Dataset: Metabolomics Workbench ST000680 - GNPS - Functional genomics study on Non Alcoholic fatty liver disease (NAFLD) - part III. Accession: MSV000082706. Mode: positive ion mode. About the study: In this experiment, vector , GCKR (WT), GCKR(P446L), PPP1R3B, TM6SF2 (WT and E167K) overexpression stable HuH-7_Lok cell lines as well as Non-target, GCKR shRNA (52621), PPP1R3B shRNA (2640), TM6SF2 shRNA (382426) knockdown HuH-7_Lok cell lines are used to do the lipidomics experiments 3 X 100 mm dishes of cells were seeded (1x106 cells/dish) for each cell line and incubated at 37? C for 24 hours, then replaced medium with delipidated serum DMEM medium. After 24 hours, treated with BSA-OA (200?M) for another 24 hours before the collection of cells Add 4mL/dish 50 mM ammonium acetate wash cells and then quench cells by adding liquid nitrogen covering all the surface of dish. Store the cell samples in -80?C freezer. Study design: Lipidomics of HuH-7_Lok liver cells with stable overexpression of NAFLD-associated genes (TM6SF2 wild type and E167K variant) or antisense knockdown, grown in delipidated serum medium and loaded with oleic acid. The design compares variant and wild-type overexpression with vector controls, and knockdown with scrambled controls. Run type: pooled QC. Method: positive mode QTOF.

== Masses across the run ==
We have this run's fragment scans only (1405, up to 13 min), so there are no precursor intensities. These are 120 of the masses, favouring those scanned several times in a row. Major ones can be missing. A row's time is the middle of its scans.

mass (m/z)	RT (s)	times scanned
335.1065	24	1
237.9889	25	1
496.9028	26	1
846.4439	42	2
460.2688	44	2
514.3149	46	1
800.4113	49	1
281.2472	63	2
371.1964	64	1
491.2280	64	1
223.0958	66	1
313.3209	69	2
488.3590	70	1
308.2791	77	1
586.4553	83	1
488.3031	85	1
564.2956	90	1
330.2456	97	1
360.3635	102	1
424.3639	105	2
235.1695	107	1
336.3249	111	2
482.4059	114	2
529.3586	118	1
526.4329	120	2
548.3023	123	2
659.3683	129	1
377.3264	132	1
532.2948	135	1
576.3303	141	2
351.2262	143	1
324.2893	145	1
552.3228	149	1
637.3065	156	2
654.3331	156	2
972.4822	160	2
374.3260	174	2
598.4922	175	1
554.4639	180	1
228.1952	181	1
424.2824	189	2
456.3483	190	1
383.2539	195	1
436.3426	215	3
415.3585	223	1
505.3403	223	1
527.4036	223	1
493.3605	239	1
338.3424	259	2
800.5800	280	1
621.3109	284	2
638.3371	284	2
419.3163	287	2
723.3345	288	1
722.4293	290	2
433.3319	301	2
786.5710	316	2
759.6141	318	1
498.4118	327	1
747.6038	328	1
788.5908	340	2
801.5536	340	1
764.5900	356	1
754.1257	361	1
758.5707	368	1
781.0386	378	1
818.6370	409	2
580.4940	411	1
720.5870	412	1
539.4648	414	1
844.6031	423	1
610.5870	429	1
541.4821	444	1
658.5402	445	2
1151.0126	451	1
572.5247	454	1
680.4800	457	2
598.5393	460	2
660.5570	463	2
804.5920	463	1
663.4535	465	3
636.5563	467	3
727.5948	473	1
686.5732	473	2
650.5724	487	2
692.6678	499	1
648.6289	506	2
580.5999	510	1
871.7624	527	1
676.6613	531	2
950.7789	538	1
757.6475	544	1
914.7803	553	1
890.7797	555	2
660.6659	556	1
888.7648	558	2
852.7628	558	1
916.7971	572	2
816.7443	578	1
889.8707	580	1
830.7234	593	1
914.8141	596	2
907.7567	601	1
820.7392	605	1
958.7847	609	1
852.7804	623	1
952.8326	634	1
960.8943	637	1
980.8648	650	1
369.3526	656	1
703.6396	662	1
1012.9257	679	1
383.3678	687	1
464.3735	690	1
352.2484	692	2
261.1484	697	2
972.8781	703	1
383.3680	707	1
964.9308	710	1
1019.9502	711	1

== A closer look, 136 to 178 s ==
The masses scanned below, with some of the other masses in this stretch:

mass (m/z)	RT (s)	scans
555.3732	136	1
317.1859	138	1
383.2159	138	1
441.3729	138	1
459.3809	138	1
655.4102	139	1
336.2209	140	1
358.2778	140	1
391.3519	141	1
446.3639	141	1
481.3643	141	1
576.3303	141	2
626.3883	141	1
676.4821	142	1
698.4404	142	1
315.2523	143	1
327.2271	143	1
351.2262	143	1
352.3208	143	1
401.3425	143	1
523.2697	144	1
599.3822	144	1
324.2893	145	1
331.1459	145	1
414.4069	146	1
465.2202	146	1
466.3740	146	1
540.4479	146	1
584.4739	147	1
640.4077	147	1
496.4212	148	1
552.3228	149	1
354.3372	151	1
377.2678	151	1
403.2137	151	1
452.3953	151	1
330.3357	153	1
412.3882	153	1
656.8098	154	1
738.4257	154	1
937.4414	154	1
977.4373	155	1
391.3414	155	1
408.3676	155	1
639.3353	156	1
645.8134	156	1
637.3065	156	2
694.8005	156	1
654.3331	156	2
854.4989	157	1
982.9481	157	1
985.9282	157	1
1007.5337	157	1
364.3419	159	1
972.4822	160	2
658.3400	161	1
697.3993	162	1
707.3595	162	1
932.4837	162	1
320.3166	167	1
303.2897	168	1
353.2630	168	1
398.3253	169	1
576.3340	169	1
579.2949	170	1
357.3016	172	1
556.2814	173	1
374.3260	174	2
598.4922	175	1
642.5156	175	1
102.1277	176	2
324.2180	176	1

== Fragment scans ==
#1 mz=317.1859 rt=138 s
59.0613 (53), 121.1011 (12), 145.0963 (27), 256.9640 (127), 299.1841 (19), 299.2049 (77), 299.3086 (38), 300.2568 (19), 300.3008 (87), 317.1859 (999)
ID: Small ions: 145.0963 C6H13N2O2+, 121.1011 C9H13+. No confident formula. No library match.

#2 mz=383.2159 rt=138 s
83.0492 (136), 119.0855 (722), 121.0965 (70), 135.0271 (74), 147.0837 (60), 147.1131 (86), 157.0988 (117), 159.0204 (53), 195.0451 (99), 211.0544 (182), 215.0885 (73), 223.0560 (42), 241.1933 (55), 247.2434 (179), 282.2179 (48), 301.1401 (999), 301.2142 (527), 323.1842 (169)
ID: Small ions: 121.0965 C4H13N2O2+, 119.0855 C9H11+, 83.0492 C5H7O+. No confident formula. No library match.

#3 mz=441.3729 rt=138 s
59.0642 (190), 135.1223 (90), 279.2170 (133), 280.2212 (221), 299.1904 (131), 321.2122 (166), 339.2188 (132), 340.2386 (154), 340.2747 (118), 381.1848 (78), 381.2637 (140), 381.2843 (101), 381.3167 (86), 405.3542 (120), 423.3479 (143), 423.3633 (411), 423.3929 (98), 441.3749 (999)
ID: C30H49O2+; most likely C30H48O2 as [M+H]+. No structure assigned.

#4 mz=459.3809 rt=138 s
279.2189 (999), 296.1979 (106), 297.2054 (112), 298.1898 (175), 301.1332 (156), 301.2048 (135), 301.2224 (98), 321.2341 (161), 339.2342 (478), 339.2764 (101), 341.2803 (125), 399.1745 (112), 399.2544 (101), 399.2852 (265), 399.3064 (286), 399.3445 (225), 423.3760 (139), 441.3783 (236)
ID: Best ion formula, uncertain: C30H51O3+. A better scan would help confirm this.

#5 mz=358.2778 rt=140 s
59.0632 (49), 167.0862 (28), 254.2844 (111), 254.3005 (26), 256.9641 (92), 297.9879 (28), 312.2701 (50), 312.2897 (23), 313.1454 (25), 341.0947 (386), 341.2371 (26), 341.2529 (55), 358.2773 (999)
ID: Best ion formula, uncertain: C20H40NO2S+.

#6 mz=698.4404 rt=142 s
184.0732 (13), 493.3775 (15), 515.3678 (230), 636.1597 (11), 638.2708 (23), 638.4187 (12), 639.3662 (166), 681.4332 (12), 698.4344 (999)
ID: Best ion formula, uncertain: C35H66NNaO9P+.
Fragment ions: 493.3775 C28H55NaO3P+; 639.3662 C32H57NaO9P+ (C3H9N lost); 698.4344 C35H66NNaO9P+ (precursor)

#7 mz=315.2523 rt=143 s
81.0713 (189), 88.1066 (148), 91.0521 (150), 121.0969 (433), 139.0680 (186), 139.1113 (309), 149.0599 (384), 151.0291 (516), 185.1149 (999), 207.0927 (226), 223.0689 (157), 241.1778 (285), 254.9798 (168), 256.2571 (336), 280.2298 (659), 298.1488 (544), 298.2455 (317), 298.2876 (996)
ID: Best ion formula, uncertain: C18H35O4+.

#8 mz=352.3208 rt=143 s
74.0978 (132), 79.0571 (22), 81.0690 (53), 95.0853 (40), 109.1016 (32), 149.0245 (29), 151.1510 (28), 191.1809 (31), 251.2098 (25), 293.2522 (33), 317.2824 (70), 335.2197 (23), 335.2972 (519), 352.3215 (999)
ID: The ion is C22H42NO2+. A better scan would help confirm this.

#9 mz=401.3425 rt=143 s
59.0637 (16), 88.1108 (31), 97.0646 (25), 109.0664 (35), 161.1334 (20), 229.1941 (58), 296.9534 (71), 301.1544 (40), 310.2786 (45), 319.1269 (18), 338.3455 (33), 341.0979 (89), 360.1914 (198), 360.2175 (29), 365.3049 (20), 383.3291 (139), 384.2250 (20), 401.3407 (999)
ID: Best ion formula, uncertain: C27H45O2+.

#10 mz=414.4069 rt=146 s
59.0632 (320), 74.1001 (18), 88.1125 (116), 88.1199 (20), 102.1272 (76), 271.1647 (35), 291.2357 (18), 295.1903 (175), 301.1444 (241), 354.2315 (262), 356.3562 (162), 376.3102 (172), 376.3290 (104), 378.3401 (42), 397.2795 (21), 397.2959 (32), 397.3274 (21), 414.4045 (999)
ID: Small ions: 102.1272 C6H16N+, 88.1125 C5H14N+. No confident formula. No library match.

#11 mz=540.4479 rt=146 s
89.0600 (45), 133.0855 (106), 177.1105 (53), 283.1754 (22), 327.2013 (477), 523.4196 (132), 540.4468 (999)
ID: C28H62NO8+; most likely C28H58O8 as [M+NH4]+. No structure assigned.
Fragment ions: 283.1754 C12H27O7+; 327.2013 C14H31O8+; 523.4196 C28H59O8+ (NH3 lost); 540.4468 C28H62NO8+ (precursor)
Possible structures for C28H58O8 [M+NH4]+ (probability): CCCCCCCCCCCCCCOCCOCCOCCOCCOCCOCCOCCO: 0.26; CCCCCCCCCCCCC(C)OCCOCCOCCOCCOCCOCCOCCO (in silico): 0.06; other: 0.68

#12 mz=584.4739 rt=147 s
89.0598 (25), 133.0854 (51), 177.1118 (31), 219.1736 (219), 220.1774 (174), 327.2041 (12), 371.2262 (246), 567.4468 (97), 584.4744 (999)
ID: Likely CCCCCCCCCCCCCCOCCOCCOCCOCCOCCOCCOCCOCCO or a close isomer (C30H62O9, [M+NH4]+). Likely class: Organooxygen compounds.
Fragment ions: 89.0598 C4H9O2+; 133.0854 C6H13O3+; 177.1118 C8H17O4+; 219.1736 C15H23O+; 371.2262 C16H35O9+; 567.4468 C30H63O9+ (NH3 lost); 584.4744 C30H66NO9+ (precursor)

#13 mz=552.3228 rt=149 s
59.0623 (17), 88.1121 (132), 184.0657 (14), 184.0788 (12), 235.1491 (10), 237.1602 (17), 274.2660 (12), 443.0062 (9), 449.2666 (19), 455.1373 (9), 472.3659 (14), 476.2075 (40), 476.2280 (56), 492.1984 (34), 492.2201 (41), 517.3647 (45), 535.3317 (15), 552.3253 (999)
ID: Precursor loses SO3 to 472.3659. Small ions: 88.1121 C5H14N+. No confident formula. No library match.

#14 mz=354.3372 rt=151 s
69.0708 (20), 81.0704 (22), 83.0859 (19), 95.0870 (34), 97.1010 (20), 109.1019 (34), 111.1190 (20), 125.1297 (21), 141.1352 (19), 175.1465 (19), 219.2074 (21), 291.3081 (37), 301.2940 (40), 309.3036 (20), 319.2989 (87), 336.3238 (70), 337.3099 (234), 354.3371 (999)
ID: The ion is C22H44NO2+. A better scan would help confirm this.
Fragment ions: 69.0708 C5H9+; 81.0704 C6H9+; 83.0859 C6H11+; 97.1010 C7H13+; 109.1019 C8H13+; 319.2989 C22H39O+ (H2O + NH3 lost); 337.3099 C22H41O2+ (NH3 lost); 354.3371 C22H44NO2+ (precursor)

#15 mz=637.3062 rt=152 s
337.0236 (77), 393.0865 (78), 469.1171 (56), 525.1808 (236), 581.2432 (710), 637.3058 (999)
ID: Best ion formula, uncertain: C33H51O8P2+. This ion alone may not settle the call.
Fragment ions: 337.0236 C11H15O8P2+; 393.0865 C15H23O8P2+; 469.1171 C21H27O8P2+ (C12H24 lost); 525.1808 C25H35O8P2+ (C8H16 lost); 581.2432 C29H43O8P2+ (C4H8 lost); 637.3058 C33H51O8P2+ (precursor)

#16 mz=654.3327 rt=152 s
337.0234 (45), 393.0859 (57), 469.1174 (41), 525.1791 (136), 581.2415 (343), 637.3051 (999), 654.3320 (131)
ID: [M+NH4]+ of C33H50O8P2; best candidate, uncertain: CC(C)(C)c1ccc(OP2(=O)OCC3(CO2)COP(=O)(Oc2ccc(C(C)(C)C)cc2C(C)(C)C)OC3)c(C(C)(C)C)c1.
Fragment ions: 337.0234 C11H15O8P2+; 393.0859 C15H23O8P2+; 469.1174 C21H27O8P2+ (C12H27N lost); 525.1791 C25H35O8P2+ (C8H19N lost); 581.2415 C29H43O8P2+ (C4H11N lost); 637.3051 C33H51O8P2+ (NH3 lost); 654.3320 C33H54NO8P2+ (precursor)
Possible structures for C33H50O8P2 [M+NH4]+ (probability): CC(C)(C)c1ccc(OP2(=O)OCC3(CO2)COP(=O)(Oc2ccc(C(C)(C)C)cc2C(C)(C)C)OC3)c(C(C)(C)C)c1: 0.63; other: 0.37

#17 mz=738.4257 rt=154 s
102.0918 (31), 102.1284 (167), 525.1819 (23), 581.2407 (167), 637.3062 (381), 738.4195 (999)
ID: Small ions: 102.1284 C6H16N+, 102.0918 C5H12NO+. Ranked ion formulas (unconfirmed): C35H64NO15+, score 0.21. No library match.

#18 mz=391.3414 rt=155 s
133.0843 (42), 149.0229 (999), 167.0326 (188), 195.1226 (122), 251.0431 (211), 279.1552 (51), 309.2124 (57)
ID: The ion is C22H47O5+. This ion alone may not settle the call.

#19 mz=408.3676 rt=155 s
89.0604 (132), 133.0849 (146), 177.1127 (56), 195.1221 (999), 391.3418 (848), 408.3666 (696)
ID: Tentatively 2-[2-[2-(2-tetradecoxyethoxy)ethoxy]ethoxy]ethanol, CCCCCCCCCCCCCCOCCOCCOCCOCCO or a related isomer (C22H46O5, [M+NH4]+). Likely class: Organooxygen compounds.
Fragment ions: 195.1221 C8H19O5+; 391.3418 C22H47O5+ (NH3 lost); 408.3666 C22H50NO5+ (precursor)

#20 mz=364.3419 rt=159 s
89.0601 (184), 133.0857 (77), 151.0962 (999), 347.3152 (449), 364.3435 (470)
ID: Likely 2-[2-(2-tetradecoxyethoxy)ethoxy]ethanol, CCCCCCCCCCCCCCOCCOCCOCCO or a close isomer (C20H42O4, [M+NH4]+). Likely class: Organooxygen compounds.
Fragment ions: 151.0962 C6H15O4+; 347.3152 C20H43O4+ (NH3 lost); 364.3435 C20H46NO4+ (precursor)

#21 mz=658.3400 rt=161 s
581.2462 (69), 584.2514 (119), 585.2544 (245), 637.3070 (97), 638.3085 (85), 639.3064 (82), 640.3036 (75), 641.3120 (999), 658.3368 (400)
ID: Precursor loses NH3 to 641.3120. Ranked ion formulas (unconfirmed): C37H48ClF3N3O2+, score 0.11; C36H48F3N3O3P+, score 0.10. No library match.

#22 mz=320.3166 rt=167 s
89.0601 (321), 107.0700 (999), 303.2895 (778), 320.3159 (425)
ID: Tentatively 2-(2-tetradecoxyethoxy)ethanol, CCCCCCCCCCCCCCOCCOCCO or a related isomer (C18H38O3, [M+NH4]+).
Fragment ions: 107.0700 C4H11O3+; 303.2895 C18H39O3+ (NH3 lost); 320.3159 C18H42NO3+ (precursor)

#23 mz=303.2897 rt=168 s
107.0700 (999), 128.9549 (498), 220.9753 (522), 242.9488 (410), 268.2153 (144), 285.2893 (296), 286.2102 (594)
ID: Comes out with scan 22, and the two masses fit one molecule, C18H38O3, as [M+NH4]+ there and [M+H]+ here. That would make the ion C18H39O3+.

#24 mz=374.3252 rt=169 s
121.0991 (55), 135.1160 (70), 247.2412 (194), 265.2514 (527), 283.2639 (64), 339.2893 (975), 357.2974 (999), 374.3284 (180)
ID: The ion is C21H44NO4+. Likely class: Glycerolipids.
Fragment ions: 135.1160 C10H15+; 247.2412 C18H31+; 265.2514 C18H33O+; 283.2639 C18H35O2+ (C3H9NO2 lost); 339.2893 C21H39O3+ (H2O + NH3 lost); 374.3284 C21H44NO4+ (precursor)

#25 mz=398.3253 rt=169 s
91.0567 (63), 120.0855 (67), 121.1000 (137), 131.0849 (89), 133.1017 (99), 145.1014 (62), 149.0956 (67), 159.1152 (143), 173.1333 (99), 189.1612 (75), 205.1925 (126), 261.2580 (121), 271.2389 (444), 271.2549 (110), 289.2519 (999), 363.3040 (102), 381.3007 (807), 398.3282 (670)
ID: Small ions: 173.1333 C13H17+, 145.1014 C11H13+, 133.1017 C10H13+, 131.0849 C10H11+. No confident formula. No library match.

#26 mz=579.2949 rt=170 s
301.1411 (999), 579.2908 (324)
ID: Best ion formula, uncertain: C32H44NaO8+.
Fragment ions: 301.1411 C16H22NaO4+; 579.2908 C32H44NaO8+ (precursor)

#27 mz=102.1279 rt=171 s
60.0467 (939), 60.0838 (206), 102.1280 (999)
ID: Best ion formula, uncertain: C6H16N+.

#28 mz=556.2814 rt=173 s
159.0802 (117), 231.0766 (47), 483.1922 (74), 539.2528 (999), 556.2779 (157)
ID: Precursor loses NH3 to 539.2528. Ranked ion formulas (unconfirmed): C30H39FN3O6+, score 0.15. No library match.

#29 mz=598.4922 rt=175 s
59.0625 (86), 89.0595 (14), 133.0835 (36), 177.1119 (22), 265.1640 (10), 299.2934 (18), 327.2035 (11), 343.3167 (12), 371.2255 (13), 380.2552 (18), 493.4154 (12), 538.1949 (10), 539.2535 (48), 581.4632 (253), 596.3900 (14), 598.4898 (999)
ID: Best ion formula, uncertain: C31H68NO9+. A better scan would help confirm this.
Fragment ions: 265.1640 C12H25O6+; 299.2934 C19H39O2+; 371.2255 C16H35O9+; 581.4632 C31H65O9+ (NH3 lost); 598.4898 C31H68NO9+ (precursor)
Possible structures for C31H64O9 [M+NH4]+ (probability): CCCCCCCCCCCCCCCOCCOCCOCCOCCOCCOCCOCCOCCO: 0.29; CC(C)CCCC(C)CCCC(C)CCOCCOCCOCCOCCOCCOCCOCCOCCO: 0.03; other: 0.68

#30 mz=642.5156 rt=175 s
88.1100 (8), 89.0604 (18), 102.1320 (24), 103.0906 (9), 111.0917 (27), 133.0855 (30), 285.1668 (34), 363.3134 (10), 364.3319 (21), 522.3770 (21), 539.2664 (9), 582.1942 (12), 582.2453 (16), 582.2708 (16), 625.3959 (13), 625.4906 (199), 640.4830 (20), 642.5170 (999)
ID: Precursor loses NH3 to 625.4906. Small ions: 111.0917 C6H11N2+, 89.0604 C4H9O2+. No confident formula. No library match.

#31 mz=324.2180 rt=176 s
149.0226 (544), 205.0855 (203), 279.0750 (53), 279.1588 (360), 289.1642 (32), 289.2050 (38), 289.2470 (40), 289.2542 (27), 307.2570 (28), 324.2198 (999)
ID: Precursor loses C2H7N to 279.1588. Ranked ion formulas (unconfirmed): C18H30NO4+, score 0.67. The first would be C18H29NO4 as [M+H]+. Assuming C18H30NO4+: fragments: 279.1588 C16H23O4+, 149.0226 C8H5O3+. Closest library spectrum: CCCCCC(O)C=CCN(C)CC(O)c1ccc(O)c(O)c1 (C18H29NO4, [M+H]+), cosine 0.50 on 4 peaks; too weak to name it.

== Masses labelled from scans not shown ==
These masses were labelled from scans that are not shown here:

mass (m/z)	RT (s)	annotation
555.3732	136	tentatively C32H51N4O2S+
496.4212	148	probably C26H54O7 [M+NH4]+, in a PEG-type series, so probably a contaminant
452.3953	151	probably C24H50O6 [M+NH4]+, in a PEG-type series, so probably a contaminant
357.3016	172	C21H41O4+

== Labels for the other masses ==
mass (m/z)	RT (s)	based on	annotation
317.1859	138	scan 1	not assigned
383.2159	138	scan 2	not assigned
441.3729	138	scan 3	probably C30H48O2 [M+H]+
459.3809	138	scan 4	tentatively C30H51O3+
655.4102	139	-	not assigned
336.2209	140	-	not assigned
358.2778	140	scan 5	tentatively C20H40NO2S+
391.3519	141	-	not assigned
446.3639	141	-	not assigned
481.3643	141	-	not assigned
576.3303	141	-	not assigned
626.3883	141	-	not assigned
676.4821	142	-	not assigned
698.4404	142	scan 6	tentatively C35H66NNaO9P+
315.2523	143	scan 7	tentatively C18H35O4+
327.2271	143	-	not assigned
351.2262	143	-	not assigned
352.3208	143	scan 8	probably C22H42NO2+
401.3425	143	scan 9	tentatively C27H45O2+
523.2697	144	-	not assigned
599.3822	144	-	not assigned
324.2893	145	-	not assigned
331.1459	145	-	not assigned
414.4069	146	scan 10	not assigned
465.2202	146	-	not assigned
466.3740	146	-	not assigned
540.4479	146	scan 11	probably C28H58O8 [M+NH4]+, in a PEG-type series, so probably a contaminant
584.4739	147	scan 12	likely CCCCCCCCCCCCCCOCCOCCOCCOCCOCCOCCOCCOCCO or an isomer, C30H62O9 [M+NH4]+, usually a lab contaminant
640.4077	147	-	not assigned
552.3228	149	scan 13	not assigned
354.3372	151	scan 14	probably C22H44NO2+
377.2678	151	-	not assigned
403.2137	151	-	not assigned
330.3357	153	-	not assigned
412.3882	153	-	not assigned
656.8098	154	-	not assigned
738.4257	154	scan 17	not assigned
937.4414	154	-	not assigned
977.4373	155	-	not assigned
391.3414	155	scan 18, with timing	probably [M+H]+ of the molecule that gives 408.3676 (C22H46O5), usually a lab contaminant
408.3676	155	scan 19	tentatively 2-[2-[2-(2-tetradecoxyethoxy)ethoxy]ethoxy]ethanol or an isomer, C22H46O5 [M+NH4]+, usually a lab contaminant
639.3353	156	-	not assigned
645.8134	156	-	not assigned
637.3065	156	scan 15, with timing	probably [M+H]+ of the molecule that gives 654.3331 (C33H50O8P2), usually a lab contaminant
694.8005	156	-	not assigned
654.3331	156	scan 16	tentatively CC(C)(C)c1ccc(OP2(=O)OCC3(CO2)COP(=O)(Oc2ccc(C(C)(C)C)cc2C(C)(C)C)OC3)c(C(C)(C)C)c1, C33H50O8P2 [M+NH4]+, usually a lab contaminant
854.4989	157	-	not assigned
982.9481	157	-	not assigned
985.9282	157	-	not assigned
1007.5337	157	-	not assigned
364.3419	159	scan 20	likely 2-[2-(2-tetradecoxyethoxy)ethoxy]ethanol or an isomer, C20H42O4 [M+NH4]+, usually a lab contaminant
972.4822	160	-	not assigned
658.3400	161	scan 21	not assigned
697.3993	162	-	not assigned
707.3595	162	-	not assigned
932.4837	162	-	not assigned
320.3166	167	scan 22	tentatively 2-(2-tetradecoxyethoxy)ethanol or an isomer, C18H38O3 [M+NH4]+, usually a lab contaminant
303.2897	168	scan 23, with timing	probably [M+H]+ of the molecule that gives 320.3166 (tentatively 2-(2-tetradecoxyethoxy)ethanol or an isomer), usually a lab contaminant
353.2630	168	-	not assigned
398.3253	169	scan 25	not assigned
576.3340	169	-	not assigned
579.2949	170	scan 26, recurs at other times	tentatively C32H44NaO8+ (perhaps background, or a peak's tail)
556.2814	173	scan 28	not assigned
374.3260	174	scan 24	C21H44NO4+
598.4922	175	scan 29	tentatively C31H68NO9+
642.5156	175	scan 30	not assigned
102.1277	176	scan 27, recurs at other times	tentatively C6H16N+ (perhaps background, or a peak's tail)
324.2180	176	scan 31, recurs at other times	not assigned (perhaps background, or a peak's tail)

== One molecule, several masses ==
- At 155 s, 2 masses probably come from one molecule, tentatively 2-[2-[2-(2-tetradecoxyethoxy)ethoxy]ethoxy]ethanol or an isomer (C22H46O5), usually a lab contaminant: 408.3676 [M+NH4]+ and 391.3414 [M+H]+.
- At 156 s, 2 masses probably come from one molecule, tentatively CC(C)(C)c1ccc(OP2(=O)OCC3(CO2)COP(=O)(Oc2ccc(C(C)(C)C)cc2C(C)(C)C)OC3)c(C(C)(C)C)c1 (C33H50O8P2), usually a lab contaminant: 654.3331 [M+NH4]+ and 637.3065 [M+H]+.
- At 167 s, 2 masses probably come from one molecule, tentatively 2-(2-tetradecoxyethoxy)ethanol or an isomer (C18H38O3), usually a lab contaminant: 320.3166 [M+NH4]+ and 303.2897 [M+H]+.